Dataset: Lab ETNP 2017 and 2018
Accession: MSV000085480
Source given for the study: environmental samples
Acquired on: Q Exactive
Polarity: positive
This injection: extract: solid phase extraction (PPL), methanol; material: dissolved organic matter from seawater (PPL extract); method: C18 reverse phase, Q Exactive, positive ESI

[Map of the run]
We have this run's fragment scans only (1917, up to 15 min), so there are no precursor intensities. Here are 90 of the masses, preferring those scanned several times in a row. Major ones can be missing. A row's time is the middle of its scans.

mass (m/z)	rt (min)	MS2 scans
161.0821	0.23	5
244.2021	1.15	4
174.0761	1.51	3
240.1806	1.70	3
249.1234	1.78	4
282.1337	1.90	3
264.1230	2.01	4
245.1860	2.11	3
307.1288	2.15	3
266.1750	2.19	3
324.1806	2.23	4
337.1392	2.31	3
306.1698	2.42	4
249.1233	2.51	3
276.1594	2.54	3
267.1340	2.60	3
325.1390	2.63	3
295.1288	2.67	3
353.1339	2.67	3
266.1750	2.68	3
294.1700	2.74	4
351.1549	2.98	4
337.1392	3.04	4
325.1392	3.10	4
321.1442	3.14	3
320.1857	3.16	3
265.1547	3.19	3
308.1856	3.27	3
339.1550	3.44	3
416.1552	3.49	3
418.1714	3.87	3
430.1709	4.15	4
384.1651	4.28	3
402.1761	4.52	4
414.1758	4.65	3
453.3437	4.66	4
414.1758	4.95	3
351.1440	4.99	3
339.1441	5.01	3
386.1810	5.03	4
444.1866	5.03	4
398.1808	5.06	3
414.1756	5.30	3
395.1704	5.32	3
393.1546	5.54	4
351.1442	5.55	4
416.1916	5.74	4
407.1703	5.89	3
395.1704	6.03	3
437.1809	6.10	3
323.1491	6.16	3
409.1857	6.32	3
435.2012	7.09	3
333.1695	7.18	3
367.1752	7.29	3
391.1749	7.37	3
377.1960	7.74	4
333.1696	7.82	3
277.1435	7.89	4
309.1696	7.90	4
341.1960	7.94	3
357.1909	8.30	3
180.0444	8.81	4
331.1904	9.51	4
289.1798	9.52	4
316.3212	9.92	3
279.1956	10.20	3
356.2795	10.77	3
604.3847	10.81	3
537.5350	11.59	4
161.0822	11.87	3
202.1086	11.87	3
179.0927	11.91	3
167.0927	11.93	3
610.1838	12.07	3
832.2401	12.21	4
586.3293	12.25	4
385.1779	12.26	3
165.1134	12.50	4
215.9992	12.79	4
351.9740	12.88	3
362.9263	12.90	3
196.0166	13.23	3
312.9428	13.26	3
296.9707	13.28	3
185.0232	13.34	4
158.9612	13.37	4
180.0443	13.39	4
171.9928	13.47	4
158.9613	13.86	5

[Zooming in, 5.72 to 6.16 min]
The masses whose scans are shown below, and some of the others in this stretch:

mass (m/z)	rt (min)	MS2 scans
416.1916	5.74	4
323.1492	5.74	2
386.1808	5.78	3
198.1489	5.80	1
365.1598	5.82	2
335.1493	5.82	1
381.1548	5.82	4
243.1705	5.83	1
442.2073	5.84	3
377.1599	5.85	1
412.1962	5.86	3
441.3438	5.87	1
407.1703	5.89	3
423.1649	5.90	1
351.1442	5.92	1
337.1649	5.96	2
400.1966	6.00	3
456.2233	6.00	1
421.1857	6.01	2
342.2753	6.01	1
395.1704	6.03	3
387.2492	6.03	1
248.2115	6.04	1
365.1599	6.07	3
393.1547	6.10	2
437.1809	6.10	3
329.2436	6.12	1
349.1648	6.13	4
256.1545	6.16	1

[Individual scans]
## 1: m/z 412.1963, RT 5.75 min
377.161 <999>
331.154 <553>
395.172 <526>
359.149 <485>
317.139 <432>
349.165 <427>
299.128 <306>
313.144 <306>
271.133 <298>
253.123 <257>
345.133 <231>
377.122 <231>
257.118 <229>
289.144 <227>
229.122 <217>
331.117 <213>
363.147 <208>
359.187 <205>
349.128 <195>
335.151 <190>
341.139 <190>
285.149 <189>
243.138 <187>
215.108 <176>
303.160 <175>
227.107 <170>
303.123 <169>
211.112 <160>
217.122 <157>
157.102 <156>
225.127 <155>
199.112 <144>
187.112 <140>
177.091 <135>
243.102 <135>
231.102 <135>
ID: Likely formula C20H26O8 ([M+NH4]+, ion C20H30NO8+). Confidence 0.97.

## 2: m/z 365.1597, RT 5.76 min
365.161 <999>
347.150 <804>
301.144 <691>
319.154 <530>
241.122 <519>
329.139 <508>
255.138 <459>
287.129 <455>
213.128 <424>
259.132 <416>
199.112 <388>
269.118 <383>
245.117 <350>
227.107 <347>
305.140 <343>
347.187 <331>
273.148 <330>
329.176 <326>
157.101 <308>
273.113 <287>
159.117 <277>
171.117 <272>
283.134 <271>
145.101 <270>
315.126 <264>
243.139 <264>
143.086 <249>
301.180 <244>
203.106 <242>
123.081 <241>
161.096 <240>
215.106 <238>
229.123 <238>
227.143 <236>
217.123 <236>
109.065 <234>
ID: Ion formula C19H25O7+; adduct and structure open. Confidence 1.00.

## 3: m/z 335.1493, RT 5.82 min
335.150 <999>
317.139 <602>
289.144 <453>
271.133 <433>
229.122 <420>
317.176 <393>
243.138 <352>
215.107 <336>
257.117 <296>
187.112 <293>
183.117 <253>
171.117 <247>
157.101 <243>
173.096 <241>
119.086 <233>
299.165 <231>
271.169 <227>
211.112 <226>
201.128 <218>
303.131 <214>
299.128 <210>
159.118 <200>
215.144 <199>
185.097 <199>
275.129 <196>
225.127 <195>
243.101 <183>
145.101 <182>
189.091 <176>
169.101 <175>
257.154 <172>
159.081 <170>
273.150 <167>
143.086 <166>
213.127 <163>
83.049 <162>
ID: Ion formula C18H23O6+; adduct and structure open. Confidence 1.00.

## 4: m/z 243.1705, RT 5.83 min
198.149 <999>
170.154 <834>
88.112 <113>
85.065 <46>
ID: Likely formula C12H22N2O3 ([M+H]+, ion C12H23N2O3+). Confidence 0.74.

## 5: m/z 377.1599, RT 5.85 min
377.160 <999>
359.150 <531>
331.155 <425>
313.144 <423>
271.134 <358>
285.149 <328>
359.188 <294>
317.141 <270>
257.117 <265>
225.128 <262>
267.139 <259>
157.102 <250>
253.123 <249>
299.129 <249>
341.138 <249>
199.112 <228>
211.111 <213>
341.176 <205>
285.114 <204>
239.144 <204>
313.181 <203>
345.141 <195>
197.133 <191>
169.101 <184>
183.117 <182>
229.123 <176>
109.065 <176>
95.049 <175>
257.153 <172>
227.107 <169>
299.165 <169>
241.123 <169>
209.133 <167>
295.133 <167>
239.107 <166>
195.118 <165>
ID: Ion formula C20H25O7+; adduct and structure open. Confidence 1.00.

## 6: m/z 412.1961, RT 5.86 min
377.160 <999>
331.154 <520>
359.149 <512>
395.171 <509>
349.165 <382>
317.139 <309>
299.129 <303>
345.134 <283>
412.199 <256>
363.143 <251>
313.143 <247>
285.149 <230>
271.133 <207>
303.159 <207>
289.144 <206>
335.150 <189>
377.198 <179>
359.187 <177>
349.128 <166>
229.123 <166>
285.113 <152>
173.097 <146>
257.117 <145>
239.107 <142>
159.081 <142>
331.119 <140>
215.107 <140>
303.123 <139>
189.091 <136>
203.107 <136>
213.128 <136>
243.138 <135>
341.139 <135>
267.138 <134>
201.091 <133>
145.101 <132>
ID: Likely formula C20H26O8 ([M+NH4]+, ion C20H30NO8+). Confidence 0.95.

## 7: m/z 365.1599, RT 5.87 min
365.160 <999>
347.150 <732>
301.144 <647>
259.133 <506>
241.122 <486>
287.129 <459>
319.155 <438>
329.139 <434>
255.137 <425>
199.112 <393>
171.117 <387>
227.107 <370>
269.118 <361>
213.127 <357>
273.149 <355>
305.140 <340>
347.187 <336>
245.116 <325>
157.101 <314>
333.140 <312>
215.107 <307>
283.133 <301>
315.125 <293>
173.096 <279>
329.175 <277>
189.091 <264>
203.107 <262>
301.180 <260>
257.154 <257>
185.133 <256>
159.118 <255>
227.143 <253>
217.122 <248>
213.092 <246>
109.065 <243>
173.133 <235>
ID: Ion formula C19H25O7+; adduct and structure open. Confidence 1.00.

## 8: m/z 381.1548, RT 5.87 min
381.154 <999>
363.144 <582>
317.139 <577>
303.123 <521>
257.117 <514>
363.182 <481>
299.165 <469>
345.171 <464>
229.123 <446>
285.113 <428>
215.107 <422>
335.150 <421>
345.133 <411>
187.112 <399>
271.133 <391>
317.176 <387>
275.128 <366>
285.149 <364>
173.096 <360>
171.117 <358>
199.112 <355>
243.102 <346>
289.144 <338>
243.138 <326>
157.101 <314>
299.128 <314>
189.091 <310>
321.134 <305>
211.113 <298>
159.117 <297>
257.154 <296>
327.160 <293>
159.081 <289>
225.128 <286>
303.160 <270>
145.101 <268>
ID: Ion formula C19H25O8+; adduct and structure open. Confidence 1.00.

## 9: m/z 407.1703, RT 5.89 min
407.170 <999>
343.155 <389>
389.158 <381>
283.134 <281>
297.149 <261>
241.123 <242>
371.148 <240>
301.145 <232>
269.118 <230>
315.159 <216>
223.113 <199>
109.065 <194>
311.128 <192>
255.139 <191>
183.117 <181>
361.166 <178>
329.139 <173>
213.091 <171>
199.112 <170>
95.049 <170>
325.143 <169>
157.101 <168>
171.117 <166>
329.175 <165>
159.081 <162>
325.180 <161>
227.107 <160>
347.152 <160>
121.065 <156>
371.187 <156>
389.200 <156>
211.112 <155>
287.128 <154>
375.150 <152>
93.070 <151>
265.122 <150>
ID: Ion formula C21H27O8+; adduct and structure open. Confidence 1.00.

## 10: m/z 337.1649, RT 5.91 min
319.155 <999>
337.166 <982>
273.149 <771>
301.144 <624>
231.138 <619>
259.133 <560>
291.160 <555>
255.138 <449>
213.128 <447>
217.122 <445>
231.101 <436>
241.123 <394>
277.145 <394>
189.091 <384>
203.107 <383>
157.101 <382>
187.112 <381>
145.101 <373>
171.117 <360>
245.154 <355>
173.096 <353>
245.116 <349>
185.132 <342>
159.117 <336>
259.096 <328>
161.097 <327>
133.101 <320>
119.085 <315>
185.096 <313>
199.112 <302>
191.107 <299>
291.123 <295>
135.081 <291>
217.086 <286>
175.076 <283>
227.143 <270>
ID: Ion formula C18H25O6+; adduct and structure open. Confidence 1.00.

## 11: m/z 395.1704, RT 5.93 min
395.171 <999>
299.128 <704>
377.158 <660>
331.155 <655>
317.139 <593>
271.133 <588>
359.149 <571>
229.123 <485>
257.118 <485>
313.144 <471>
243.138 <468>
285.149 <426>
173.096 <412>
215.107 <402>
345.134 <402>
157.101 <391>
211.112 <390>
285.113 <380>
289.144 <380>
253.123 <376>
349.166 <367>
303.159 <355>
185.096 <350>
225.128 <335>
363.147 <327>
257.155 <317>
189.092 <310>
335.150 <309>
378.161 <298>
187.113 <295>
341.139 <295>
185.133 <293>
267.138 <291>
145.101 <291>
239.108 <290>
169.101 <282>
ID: Likely formula C20H26O8 ([M+H]+, ion C20H27O8+). Confidence 0.97.

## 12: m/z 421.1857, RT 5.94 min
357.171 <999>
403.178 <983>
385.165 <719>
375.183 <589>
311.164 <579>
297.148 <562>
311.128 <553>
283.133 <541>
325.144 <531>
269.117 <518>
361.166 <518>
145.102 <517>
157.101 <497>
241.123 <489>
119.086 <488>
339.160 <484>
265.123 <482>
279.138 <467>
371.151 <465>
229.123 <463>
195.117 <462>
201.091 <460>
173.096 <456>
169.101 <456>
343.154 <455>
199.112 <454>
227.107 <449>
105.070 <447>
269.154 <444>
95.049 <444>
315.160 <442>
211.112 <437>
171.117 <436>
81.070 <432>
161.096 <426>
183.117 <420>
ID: Likely formula C22H28O8 ([M+H]+, ion C22H29O8+). Confidence 0.91.

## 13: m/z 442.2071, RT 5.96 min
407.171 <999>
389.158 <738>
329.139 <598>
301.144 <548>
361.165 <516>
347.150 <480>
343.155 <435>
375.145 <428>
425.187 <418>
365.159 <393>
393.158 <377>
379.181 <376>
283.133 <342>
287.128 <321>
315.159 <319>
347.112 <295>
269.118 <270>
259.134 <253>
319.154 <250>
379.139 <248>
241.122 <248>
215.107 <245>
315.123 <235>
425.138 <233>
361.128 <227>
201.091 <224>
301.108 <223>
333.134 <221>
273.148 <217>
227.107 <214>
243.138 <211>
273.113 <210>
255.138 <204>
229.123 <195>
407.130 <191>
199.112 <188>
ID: Likely formula C21H28O9 ([M+NH4]+, ion C21H32NO9+). Confidence 0.97.

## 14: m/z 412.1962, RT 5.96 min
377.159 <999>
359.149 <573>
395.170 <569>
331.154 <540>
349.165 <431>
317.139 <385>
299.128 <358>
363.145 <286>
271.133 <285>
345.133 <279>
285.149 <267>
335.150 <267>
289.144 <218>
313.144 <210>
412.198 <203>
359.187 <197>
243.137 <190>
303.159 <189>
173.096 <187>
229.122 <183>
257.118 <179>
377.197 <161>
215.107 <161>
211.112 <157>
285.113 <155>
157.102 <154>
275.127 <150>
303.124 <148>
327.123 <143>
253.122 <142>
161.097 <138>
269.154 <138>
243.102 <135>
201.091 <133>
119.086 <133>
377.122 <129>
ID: Likely formula C20H26O8 ([M+NH4]+, ion C20H30NO8+). Confidence 0.95.

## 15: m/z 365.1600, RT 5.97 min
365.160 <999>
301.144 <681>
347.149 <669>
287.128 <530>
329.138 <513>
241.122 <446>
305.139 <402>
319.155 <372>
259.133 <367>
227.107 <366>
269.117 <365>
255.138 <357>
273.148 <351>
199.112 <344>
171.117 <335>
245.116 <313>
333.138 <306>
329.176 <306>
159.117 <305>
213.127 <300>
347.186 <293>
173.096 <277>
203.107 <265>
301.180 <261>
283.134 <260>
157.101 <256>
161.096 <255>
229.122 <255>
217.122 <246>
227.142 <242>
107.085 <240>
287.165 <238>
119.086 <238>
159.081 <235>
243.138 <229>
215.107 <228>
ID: Ion formula C19H25O7+; adduct and structure open. Confidence 1.00.

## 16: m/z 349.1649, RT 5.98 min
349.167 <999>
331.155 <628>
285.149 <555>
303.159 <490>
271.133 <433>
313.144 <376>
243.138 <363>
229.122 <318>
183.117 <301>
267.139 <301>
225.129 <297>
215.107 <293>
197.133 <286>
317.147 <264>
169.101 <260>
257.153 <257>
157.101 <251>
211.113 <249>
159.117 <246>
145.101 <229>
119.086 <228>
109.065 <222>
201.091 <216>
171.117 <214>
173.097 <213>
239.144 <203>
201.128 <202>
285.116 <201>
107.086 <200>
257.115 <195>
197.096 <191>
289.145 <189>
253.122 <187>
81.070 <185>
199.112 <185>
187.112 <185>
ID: Ion formula C19H25O6+; adduct and structure open. Confidence 1.00.

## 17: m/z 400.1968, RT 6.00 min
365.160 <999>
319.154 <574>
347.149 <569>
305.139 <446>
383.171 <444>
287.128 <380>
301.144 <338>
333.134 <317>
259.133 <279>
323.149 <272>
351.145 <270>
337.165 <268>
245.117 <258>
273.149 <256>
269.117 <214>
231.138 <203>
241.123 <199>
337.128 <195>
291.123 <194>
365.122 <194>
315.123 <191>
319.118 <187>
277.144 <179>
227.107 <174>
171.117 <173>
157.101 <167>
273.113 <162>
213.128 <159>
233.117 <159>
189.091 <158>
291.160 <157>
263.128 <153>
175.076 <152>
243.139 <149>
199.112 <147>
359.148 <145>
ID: Likely formula C19H26O8 ([M+NH4]+, ion C19H30NO8+). Confidence 0.97.

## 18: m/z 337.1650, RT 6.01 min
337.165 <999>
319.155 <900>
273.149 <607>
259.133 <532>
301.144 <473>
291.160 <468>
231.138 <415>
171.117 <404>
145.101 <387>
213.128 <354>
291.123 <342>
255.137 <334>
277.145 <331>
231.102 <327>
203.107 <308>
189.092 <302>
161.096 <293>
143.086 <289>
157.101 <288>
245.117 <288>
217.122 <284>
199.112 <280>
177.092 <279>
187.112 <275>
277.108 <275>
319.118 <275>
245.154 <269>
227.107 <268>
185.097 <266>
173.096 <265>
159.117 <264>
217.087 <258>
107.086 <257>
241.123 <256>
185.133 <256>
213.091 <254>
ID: Ion formula C18H25O6+; adduct and structure open. Confidence 1.00.

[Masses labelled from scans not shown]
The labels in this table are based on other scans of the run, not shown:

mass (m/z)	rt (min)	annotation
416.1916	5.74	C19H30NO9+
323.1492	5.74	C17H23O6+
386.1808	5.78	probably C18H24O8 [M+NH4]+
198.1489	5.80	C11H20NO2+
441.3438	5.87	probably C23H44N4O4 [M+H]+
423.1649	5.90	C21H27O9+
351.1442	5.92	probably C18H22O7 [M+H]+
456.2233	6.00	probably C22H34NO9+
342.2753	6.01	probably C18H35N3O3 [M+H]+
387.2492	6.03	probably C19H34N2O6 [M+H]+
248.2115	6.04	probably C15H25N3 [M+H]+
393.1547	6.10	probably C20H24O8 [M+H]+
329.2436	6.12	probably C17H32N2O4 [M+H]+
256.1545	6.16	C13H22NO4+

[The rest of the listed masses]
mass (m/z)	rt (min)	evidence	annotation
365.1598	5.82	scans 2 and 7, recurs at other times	C19H25O7+ (perhaps background, or a peak's tail)
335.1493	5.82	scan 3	C18H23O6+
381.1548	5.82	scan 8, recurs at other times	C19H25O8+ (perhaps background, or a peak's tail)
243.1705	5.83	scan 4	probably C12H22N2O3 [M+H]+
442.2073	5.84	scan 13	probably C21H28O9 [M+NH4]+
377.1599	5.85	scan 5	C20H25O7+
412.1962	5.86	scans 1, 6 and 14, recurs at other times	probably C20H26O8 [M+NH4]+ (perhaps background, or a peak's tail)
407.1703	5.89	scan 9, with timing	probably [M+H-H2O]+ of the molecule that gives 442.2073 (C21H28O9)
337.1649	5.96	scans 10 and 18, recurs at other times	C18H25O6+ (perhaps background, or a peak's tail)
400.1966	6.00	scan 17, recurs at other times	probably C19H26O8 [M+NH4]+ (perhaps background, or a peak's tail)
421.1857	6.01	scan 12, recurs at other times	probably C22H28O8 [M+H]+ (perhaps background, or a peak's tail)
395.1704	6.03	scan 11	probably C20H26O8 [M+H]+
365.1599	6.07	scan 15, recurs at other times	C19H25O7+ (perhaps background, or a peak's tail)
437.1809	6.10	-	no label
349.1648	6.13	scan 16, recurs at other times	C19H25O6+ (perhaps background, or a peak's tail)

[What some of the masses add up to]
- At 5.84 min, 2 masses probably come from one molecule, C21H28O9: 442.2073 [M+NH4]+ and 407.1703 [M+H-H2O]+.